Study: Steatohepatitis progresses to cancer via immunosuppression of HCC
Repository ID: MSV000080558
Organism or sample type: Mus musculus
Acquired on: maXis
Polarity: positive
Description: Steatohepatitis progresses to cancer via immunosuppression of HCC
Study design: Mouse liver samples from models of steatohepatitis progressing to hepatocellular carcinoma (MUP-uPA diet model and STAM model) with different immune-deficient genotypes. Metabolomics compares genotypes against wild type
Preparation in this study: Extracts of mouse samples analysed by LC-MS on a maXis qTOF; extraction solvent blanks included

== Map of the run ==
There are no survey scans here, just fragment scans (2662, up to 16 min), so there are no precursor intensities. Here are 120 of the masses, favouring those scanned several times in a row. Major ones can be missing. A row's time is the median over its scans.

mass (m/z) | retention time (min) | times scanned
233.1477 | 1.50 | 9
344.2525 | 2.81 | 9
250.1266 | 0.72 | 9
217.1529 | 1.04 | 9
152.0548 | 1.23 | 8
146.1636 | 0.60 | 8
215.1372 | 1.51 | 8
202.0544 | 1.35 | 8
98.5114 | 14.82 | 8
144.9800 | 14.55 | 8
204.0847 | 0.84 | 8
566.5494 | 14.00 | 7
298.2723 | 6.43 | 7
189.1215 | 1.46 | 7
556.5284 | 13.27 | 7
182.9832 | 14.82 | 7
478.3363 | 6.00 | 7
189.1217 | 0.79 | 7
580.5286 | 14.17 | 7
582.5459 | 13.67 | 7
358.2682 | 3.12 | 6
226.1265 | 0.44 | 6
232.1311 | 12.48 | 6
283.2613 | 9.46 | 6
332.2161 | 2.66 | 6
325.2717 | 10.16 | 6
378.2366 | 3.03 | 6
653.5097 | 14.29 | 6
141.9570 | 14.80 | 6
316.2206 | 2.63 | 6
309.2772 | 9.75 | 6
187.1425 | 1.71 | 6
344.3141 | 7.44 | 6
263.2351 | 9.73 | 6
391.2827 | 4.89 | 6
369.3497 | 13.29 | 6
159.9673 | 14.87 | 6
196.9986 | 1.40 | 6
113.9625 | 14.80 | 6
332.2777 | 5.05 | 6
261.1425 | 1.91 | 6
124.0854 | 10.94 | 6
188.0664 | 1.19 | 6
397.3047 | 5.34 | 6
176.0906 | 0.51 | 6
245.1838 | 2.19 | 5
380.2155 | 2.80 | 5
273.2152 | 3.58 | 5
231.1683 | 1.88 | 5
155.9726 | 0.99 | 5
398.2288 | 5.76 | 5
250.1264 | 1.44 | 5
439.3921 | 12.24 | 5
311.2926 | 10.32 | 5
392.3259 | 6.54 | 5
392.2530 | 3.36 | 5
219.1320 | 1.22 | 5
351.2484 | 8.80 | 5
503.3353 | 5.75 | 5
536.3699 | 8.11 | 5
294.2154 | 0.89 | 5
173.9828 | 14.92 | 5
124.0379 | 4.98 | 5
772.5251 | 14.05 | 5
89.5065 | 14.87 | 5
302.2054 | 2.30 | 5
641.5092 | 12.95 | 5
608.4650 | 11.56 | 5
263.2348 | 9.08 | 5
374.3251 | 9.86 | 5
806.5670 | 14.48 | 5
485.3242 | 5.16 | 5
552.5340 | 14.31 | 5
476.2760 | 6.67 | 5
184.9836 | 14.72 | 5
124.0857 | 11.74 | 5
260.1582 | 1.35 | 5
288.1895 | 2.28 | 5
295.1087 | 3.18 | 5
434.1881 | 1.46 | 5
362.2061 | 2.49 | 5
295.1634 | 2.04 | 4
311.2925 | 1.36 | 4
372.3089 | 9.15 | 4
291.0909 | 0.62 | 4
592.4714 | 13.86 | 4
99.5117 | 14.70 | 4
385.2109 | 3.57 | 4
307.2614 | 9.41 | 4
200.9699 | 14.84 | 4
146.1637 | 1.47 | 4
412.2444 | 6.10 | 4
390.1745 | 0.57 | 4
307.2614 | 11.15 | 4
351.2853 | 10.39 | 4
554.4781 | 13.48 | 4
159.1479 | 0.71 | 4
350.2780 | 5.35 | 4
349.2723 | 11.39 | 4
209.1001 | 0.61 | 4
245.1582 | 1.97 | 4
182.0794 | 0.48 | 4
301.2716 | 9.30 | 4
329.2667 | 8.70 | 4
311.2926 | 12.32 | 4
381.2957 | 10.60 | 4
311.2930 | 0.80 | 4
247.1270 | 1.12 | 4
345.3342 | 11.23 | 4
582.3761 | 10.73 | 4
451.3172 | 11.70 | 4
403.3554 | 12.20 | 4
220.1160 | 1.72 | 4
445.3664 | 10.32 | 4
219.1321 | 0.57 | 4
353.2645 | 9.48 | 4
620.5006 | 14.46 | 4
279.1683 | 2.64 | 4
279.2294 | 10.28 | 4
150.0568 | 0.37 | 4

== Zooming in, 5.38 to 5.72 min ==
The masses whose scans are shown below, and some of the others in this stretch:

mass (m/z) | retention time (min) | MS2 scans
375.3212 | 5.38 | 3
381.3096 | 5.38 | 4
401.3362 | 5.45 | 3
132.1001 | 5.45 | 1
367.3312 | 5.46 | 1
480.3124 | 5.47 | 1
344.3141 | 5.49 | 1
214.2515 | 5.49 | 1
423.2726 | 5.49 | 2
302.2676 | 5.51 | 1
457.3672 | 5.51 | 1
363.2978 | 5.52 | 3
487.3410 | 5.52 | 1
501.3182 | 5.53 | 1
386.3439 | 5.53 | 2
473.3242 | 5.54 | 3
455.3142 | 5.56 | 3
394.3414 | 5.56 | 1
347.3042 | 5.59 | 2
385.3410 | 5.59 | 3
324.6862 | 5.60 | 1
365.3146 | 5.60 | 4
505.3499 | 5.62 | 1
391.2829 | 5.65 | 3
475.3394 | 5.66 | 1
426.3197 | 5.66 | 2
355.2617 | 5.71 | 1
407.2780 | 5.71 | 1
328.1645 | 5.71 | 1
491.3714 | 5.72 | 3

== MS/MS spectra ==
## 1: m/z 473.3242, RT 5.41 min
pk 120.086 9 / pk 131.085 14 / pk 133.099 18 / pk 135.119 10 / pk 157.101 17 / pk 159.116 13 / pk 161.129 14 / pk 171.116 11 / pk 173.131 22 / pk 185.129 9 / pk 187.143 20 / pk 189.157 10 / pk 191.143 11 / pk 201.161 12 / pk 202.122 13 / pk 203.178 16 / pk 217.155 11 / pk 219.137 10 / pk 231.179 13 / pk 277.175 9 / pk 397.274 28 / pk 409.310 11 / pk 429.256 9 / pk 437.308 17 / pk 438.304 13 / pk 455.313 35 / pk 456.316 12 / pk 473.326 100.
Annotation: Ion formula probably C29H45O5+.
Peaks:
- 473.326 = precursor
- 455.313 = C29H43O4+ (H2O lost)
- 429.256 = C26H37O5+ (C3H8 lost)
- 409.310 = C28H41O2+ (CH2O2 + H2O lost)
- 397.274 = C26H37O3+ (C3H8O2 lost)
- 277.175 = C17H25O3+
- 219.137 = C14H19O2+
- 217.155 = C15H21O+
- 203.178 = C15H23+
- 201.161 = C15H21+
- 191.143 = C13H19O+
- 185.129 = C14H17+
- 173.131 = C13H17+
- 171.116 = C13H15+
- 159.116 = C12H15+
- 157.101 = C12H13+
- 133.099 = C10H13+
- 131.085 = C10H11+

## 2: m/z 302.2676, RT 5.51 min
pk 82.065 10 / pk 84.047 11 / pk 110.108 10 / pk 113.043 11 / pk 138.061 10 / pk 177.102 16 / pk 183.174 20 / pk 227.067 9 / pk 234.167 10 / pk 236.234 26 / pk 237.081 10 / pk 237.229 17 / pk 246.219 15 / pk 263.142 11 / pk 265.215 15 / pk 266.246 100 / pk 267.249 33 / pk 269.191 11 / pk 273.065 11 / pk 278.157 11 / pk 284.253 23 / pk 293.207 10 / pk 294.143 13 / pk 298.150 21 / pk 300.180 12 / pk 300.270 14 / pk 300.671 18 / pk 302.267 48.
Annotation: Ion formula probably C17H36NO3+.

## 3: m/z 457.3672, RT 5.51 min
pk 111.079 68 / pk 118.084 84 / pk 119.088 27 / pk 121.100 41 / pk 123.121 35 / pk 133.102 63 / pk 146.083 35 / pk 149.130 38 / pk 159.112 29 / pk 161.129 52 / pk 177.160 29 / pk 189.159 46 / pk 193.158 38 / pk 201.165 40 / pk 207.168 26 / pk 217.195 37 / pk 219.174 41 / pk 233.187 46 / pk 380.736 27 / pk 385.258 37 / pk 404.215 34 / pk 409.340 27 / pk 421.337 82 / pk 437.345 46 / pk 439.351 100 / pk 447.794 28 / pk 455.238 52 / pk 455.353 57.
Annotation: Ion formula probably C30H49O3+.

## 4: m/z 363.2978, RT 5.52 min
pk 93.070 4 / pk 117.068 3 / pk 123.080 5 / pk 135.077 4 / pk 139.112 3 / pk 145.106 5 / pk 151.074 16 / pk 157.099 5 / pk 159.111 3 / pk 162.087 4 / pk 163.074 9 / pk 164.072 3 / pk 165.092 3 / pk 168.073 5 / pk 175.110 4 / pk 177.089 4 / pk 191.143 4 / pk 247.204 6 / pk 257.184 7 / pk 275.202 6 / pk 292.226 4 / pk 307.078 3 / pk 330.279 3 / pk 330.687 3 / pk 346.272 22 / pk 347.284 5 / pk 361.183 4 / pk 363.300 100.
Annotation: Ion formula probably C22H39N2O2+. Another ion of the same compound would help confirm this.
Peaks:
- 363.300 = precursor
- 346.272 = C22H36NO2+ (NH3 lost)
- 292.226 = C18H30NO2+ (C4H9N lost)
- 247.204 = C17H27O+
- 191.143 = C13H19O+
- 177.089 = C11H13O2+
- 175.110 = C12H15O+
- 163.074 = C10H11O2+
- 159.111 = C7H15N2O2+
- 157.099 = C12H13+
- 151.074 = C9H11O2+
- 139.112 = C9H15O+
- 123.080 = C8H11O+
- 117.068 = C9H9+
- 93.070 = C7H9+

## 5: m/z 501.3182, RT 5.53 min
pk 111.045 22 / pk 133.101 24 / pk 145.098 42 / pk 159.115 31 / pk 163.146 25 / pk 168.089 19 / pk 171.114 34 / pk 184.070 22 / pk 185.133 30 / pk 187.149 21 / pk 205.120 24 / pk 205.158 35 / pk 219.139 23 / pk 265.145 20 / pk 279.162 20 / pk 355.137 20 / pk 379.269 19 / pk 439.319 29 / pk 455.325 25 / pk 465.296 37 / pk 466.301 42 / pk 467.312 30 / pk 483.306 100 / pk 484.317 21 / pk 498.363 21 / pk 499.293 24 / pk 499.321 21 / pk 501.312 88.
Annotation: Ion formula probably C30H45O6+.
Peaks:
- 501.312 = precursor
- 483.306 = C30H43O5+ (H2O lost)
- 465.296 = C30H41O4+ (2 H2O lost)
- 439.319 = C29H43O3+ (CH2O3 lost)
- 205.158 = C14H21O+
- 205.120 = C13H17O2+
- 185.133 = C14H17+
- 171.114 = C13H15+
- 163.146 = C12H19+
- 159.115 = C12H15+
- 133.101 = C10H13+

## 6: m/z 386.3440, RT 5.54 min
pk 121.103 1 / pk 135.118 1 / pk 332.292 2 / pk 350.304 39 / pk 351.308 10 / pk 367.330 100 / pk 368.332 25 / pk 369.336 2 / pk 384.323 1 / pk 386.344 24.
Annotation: Ion formula probably C22H45N2O3+. What was isolated is the M+1 isotope of that ion.

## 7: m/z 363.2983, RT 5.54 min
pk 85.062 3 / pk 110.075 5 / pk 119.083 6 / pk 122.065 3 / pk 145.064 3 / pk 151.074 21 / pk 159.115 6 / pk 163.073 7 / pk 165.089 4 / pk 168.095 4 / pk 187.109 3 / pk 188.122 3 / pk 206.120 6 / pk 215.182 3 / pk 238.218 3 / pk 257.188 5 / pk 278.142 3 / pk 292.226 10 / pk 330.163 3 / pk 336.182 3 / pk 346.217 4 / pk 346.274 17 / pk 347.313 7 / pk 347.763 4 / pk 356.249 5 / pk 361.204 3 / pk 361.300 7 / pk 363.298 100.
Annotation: Ranked ion formulas (unconfirmed): C22H39N2O2+ 0.89. The first would be C22H38N2O2 as [M+H]+. Assuming C22H39N2O2+: assigned product ions: 346.274 C22H36NO2+, 292.226 C18H30NO2+, 187.109 C13H15O+, 165.089 C10H13O2+, 163.073 C10H11O2+, 159.115 C12H15+, 151.074 C9H11O2+, 145.064 C10H9O+, 119.083 C9H11+.

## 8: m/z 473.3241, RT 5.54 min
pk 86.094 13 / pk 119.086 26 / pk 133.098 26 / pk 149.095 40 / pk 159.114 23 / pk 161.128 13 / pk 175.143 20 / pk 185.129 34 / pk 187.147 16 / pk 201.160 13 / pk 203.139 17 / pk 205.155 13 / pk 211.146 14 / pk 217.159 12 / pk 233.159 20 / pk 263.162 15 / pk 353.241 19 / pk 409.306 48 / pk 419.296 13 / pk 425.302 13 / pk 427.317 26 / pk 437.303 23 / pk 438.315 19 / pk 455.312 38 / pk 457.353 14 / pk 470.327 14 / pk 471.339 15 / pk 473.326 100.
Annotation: Composition C29H45O5+; not identified further.
Peaks:
- 473.326 = precursor
- 455.312 = C29H43O4+ (H2O lost)
- 437.303 = C29H41O3+ (2 H2O lost)
- 427.317 = C28H43O3+ (CH2O2 lost)
- 425.302 = C28H41O3+ (CH4O2 lost)
- 409.306 = C28H41O2+ (CH2O2 + H2O lost)
- 353.241 = C24H33O2+
- 263.162 = C16H23O3+
- 211.146 = C16H19+
- 201.160 = C15H21+
- 187.147 = C14H19+
- 159.114 = C12H15+
- 149.095 = C10H13O+
- 119.086 = C9H11+

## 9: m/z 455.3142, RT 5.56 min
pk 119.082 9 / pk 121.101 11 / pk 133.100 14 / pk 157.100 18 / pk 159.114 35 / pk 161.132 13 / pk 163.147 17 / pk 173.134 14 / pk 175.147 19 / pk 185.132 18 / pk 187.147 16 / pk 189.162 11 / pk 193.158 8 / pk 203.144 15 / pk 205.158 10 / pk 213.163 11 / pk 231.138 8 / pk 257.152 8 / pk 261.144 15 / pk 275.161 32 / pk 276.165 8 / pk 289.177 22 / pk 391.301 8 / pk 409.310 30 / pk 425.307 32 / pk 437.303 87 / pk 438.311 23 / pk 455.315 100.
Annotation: Composition C29H43O4+; not identified further.
Peaks:
- 455.315 = precursor
- 437.303 = C29H41O3+ (H2O lost)
- 409.310 = C28H41O2+ (CH2O2 lost)
- 289.177 = C18H25O3+
- 275.161 = C17H23O3+
- 261.144 = C16H21O3+
- 257.152 = C17H21O2+
- 231.138 = C15H19O2+
- 213.163 = C16H21+
- 205.158 = C14H21O+
- 193.158 = C13H21O+
- 189.162 = C14H21+
- 187.147 = C14H19+
- 185.132 = C14H17+
- 175.147 = C13H19+
- 163.147 = C12H19+
- 161.132 = C12H17+
- 159.114 = C12H15+
- 157.100 = C12H13+
- 133.100 = C10H13+
- 121.101 = C9H13+

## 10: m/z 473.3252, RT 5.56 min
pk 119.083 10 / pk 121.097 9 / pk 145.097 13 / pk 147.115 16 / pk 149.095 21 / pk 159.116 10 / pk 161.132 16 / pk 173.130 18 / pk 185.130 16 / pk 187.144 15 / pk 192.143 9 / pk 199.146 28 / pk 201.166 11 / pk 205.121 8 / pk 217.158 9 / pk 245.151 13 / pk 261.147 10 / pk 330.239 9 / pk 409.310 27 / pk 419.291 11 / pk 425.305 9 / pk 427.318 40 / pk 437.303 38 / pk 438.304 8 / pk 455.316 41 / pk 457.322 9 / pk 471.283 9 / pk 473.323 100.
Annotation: C29H45O5+; most likely C29H44O5 as [M+H]+. No structure assigned.
Peaks:
- 473.323 = precursor
- 455.316 = C29H43O4+ (H2O lost)
- 437.303 = C29H41O3+ (2 H2O lost)
- 427.318 = C28H43O3+ (CH2O2 lost)
- 425.305 = C28H41O3+ (CH4O2 lost)
- 419.291 = C29H39O2+ (3 H2O lost)
- 409.310 = C28H41O2+ (CH2O2 + H2O lost)
- 261.147 = C16H21O3+
- 245.151 = C16H21O2+
- 217.158 = C15H21O+
- 205.121 = C13H17O2+
- 199.146 = C15H19+
- 185.130 = C14H17+
- 173.130 = C13H17+
- 161.132 = C12H17+
- 159.116 = C12H15+
- 149.095 = C10H13O+
- 147.115 = C11H15+
- 119.083 = C9H11+

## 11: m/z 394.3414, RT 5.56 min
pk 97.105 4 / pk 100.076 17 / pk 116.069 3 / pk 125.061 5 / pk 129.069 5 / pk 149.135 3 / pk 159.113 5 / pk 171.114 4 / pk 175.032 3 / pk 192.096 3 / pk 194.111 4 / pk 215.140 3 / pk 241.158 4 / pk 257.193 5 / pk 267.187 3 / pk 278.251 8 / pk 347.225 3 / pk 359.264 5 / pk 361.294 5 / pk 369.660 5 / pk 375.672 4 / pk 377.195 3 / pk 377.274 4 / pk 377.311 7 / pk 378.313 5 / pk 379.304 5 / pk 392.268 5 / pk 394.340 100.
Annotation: Precursor loses NH3 to 377.311. Small ions: 116.069 C5H10NO2+.

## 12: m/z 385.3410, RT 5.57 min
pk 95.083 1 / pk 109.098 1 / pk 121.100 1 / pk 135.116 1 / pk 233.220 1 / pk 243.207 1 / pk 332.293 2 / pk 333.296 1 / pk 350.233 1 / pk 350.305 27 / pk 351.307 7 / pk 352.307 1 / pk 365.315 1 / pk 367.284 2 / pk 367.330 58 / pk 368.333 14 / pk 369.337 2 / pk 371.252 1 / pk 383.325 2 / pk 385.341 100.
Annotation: C22H45N2O3+; most likely C22H44N2O3 as [M+H]+. No structure assigned.
Peaks:
- 385.341 = precursor
- 367.330 = C22H43N2O2+ (H2O lost)
- 350.305 = C22H40NO2+ (H2O + NH3 lost)

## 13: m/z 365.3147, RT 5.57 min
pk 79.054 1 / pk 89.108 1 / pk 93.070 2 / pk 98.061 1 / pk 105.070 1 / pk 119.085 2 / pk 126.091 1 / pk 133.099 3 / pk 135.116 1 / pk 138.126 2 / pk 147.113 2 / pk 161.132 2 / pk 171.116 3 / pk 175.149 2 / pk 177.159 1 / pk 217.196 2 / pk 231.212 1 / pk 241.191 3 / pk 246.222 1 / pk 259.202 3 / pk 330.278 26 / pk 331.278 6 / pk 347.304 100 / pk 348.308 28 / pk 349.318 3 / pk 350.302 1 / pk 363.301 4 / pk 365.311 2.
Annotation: A weak lead: FA 18:3;O amide of putrescine, C22H40N2O2, [M+H]+.
Peaks:
- 365.311 = precursor
- 347.304 = C22H39N2O+ (H2O lost)
- 330.278 = C22H36NO+ (H2O + NH3 lost)

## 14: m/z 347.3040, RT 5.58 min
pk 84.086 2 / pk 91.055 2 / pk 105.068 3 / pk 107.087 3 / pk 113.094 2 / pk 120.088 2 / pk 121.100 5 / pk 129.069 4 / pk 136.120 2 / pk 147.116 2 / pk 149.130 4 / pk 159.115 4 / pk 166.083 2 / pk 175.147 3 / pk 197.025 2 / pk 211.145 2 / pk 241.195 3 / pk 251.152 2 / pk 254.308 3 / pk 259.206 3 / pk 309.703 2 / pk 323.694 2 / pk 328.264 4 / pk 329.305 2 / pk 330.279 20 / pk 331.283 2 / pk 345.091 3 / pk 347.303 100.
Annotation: A weak lead: FA 18:4 amide of putrescine, C22H38N2O, [M+H]+.
Peaks:
- 347.303 = precursor
- 330.279 = C22H36NO+ (NH3 lost)
- 259.206 = C18H27O+ (C4H12N2 lost)
- 175.147 = C13H19+
- 159.115 = C12H15+
- 149.130 = C11H17+
- 147.116 = C11H15+
- 129.069 = C10H9+
- 121.100 = C9H13+
- 113.094 = C7H13O+
- 105.068 = C8H9+

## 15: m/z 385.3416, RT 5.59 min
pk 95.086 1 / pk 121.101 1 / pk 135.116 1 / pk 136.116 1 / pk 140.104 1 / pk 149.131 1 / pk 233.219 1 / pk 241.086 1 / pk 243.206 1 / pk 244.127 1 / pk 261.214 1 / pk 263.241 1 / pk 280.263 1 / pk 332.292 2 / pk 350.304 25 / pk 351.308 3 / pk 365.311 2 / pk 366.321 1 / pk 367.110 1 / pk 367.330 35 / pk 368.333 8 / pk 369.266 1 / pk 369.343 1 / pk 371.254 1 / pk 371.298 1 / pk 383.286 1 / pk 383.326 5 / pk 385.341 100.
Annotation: C22H45N2O3+; most likely C22H44N2O3 as [M+H]+. No structure assigned.
Peaks:
- 385.341 = precursor
- 367.330 = C22H43N2O2+ (H2O lost)
- 350.304 = C22H40NO2+ (H2O + NH3 lost)
- 332.292 = C22H38NO+ (2 H2O + NH3 lost)

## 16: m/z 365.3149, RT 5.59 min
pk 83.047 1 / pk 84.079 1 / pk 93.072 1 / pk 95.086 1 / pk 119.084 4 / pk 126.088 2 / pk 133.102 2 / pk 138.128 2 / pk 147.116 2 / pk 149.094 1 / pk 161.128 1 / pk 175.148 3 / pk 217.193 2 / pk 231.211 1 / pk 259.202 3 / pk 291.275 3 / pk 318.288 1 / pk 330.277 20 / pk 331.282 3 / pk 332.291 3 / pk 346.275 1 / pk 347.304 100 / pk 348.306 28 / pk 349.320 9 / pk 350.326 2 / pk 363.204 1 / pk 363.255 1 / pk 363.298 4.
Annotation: A weak lead: FA 18:3;O amide of putrescine, C22H40N2O2, [M+H]+.
Peaks:
- 347.304 = C22H39N2O+ (H2O lost)
- 330.277 = C22H36NO+ (H2O + NH3 lost)

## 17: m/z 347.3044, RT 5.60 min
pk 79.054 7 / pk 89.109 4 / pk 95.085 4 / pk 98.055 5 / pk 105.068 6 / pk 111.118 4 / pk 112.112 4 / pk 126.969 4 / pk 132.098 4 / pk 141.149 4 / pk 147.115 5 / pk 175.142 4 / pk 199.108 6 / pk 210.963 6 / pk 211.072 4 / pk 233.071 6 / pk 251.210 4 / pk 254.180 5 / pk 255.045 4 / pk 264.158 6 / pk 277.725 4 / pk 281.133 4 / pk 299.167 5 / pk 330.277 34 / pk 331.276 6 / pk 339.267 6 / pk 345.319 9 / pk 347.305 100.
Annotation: Precursor loses NH3 to 330.277. Small ions: 112.112 C7H14N+, 79.054 C6H7+. Ranked ion formulas (unconfirmed): C22H39N2O+ 0.42.

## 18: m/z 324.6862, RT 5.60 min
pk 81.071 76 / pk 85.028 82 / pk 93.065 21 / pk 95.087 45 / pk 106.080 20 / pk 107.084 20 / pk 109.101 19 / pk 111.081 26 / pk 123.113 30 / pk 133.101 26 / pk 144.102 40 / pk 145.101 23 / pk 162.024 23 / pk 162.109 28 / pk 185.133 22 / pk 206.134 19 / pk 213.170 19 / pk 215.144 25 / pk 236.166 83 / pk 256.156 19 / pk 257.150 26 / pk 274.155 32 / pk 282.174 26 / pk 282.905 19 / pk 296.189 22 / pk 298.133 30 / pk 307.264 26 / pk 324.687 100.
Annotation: Small ions: 109.101 C8H13+, 81.071 C6H9+.

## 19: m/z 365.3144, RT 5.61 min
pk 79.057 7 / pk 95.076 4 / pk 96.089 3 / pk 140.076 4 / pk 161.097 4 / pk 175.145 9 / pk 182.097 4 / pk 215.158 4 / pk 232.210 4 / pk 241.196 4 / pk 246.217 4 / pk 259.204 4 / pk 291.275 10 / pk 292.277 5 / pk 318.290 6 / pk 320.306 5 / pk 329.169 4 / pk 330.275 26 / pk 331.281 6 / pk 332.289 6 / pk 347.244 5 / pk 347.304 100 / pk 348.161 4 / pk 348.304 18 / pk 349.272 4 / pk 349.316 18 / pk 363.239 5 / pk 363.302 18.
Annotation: Ion formula probably C22H41N2O2+.
Peaks:
- 347.304 = C22H39N2O+ (H2O lost)
- 330.275 = C22H36NO+ (H2O + NH3 lost)
- 291.275 = C19H35N2+ (C3H6O2 lost)
- 246.217 = C17H28N+
- 175.145 = C13H19+

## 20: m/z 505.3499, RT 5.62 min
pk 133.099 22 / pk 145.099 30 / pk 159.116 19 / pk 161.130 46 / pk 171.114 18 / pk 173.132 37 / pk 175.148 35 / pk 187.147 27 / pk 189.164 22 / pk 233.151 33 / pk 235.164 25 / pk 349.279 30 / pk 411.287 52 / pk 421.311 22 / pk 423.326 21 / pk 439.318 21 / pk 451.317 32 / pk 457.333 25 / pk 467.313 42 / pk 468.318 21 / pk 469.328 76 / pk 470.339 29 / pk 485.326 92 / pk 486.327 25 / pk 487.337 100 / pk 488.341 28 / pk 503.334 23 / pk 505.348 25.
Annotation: C30H49O6+; most likely C30H48O6 as [M+H]+. No structure assigned.
Peaks:
- 505.348 = precursor
- 487.337 = C30H47O5+ (H2O lost)
- 469.328 = C30H45O4+ (2 H2O lost)
- 451.317 = C30H43O3+ (3 H2O lost)
- 439.318 = C29H43O3+
- 423.326 = C29H43O2+
- 421.311 = C29H41O2+
- 411.287 = C27H39O3+
- 233.151 = C15H21O2+
- 189.164 = C14H21+
- 187.147 = C14H19+
- 175.148 = C13H19+
- 173.132 = C13H17+
- 171.114 = C13H15+
- 161.130 = C12H17+
- 159.116 = C12H15+
- 145.099 = C11H13+
- 133.099 = C10H13+

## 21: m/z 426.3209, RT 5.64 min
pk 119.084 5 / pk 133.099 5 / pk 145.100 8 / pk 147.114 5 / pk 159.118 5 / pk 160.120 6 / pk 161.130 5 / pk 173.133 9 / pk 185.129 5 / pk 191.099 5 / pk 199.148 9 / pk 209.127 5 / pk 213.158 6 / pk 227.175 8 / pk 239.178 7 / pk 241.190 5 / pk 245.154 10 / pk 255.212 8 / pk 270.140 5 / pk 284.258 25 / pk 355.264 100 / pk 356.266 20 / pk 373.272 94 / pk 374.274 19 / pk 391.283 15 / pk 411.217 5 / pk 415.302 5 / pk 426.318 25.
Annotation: Composition C24H44NO5+; not identified further. This scan alone may not settle the call.

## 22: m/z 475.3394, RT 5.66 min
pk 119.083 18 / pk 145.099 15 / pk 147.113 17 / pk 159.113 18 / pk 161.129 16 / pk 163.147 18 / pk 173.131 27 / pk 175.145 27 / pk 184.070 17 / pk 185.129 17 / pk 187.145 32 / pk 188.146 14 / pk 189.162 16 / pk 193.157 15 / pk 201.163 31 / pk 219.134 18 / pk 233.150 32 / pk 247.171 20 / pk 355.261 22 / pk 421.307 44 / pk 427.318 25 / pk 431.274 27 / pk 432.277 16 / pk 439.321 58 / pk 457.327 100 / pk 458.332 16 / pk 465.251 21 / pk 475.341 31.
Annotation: Composition C29H47O5+; not identified further.
Peaks:
- 475.341 = precursor
- 457.327 = C29H45O4+ (H2O lost)
- 439.321 = C29H43O3+ (2 H2O lost)
- 431.274 = C26H39O5+ (C3H8 lost)
- 427.318 = C28H43O3+ (CH4O2 lost)
- 421.307 = C29H41O2+ (3 H2O lost)
- 355.261 = C24H35O2+
- 233.150 = C15H21O2+
- 219.134 = C14H19O2+
- 201.163 = C15H21+
- 193.157 = C13H21O+
- 189.162 = C14H21+
- 187.145 = C14H19+
- 185.129 = C14H17+
- 175.145 = C13H19+
- 173.131 = C13H17+
- 163.147 = C12H19+
- 145.099 = C11H13+
- 119.083 = C9H11+

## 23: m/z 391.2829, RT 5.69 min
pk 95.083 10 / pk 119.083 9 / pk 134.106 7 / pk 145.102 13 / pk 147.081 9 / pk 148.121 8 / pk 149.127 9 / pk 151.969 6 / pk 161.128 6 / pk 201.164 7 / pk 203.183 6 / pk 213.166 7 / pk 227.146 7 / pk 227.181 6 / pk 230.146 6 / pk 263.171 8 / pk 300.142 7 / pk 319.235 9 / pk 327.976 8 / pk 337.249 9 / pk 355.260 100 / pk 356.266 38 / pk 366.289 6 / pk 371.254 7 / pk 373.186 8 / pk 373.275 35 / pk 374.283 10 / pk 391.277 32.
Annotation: C24H39O4+; most likely C24H38O4 as [M+H]+. No structure assigned. Likely class: Steroids and steroid derivatives.
Peaks:
- 391.277 = precursor
- 373.275 = C24H37O3+ (H2O lost)
- 355.260 = C24H35O2+ (2 H2O lost)
- 337.249 = C24H33O+ (3 H2O lost)
- 201.164 = C15H21+
- 147.081 = C10H11O+
- 119.083 = C9H11+
- 95.083 = C7H11+

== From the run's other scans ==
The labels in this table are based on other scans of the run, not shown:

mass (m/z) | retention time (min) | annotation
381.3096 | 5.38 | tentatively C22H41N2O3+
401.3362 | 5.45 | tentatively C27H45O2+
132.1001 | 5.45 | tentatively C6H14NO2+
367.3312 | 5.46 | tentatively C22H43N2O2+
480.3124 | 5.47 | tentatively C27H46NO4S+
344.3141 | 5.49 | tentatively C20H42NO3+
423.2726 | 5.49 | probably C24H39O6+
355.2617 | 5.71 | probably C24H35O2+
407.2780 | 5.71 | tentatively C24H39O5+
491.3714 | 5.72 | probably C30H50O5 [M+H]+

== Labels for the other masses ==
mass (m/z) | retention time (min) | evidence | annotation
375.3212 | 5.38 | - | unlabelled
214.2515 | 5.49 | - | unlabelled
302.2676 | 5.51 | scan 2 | tentatively C17H36NO3+
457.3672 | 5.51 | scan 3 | tentatively C30H49O3+
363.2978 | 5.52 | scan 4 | tentatively C22H39N2O2+
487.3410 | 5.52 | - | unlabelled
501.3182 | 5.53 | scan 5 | tentatively C30H45O6+
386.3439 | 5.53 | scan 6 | perhaps an isotope peak of C22H45N2O3+
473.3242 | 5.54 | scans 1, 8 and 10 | probably C29H44O5 [M+H]+
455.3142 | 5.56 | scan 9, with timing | probably [M+H-H2O]+ of the molecule that gives 473.3242 (C29H44O5)
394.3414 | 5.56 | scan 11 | unlabelled
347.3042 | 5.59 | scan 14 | tentatively FA 18:4 amide of putrescine, C22H38N2O [M+H]+
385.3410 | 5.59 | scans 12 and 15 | probably C22H44N2O3 [M+H]+
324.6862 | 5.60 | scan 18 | unlabelled
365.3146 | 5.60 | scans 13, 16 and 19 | tentatively FA 18:3;O amide of putrescine, C22H40N2O2 [M+H]+
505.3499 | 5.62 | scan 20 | probably C30H48O6 [M+H]+
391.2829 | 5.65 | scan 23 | probably C24H38O4 [M+H]+
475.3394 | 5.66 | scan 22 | C29H47O5+
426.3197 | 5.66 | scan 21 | probably C24H44NO5+
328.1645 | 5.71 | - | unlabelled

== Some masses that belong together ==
- At 5.54 min, 2 masses probably come from one molecule, C29H44O5: 473.3242 [M+H]+ and 455.3142 [M+H-H2O]+.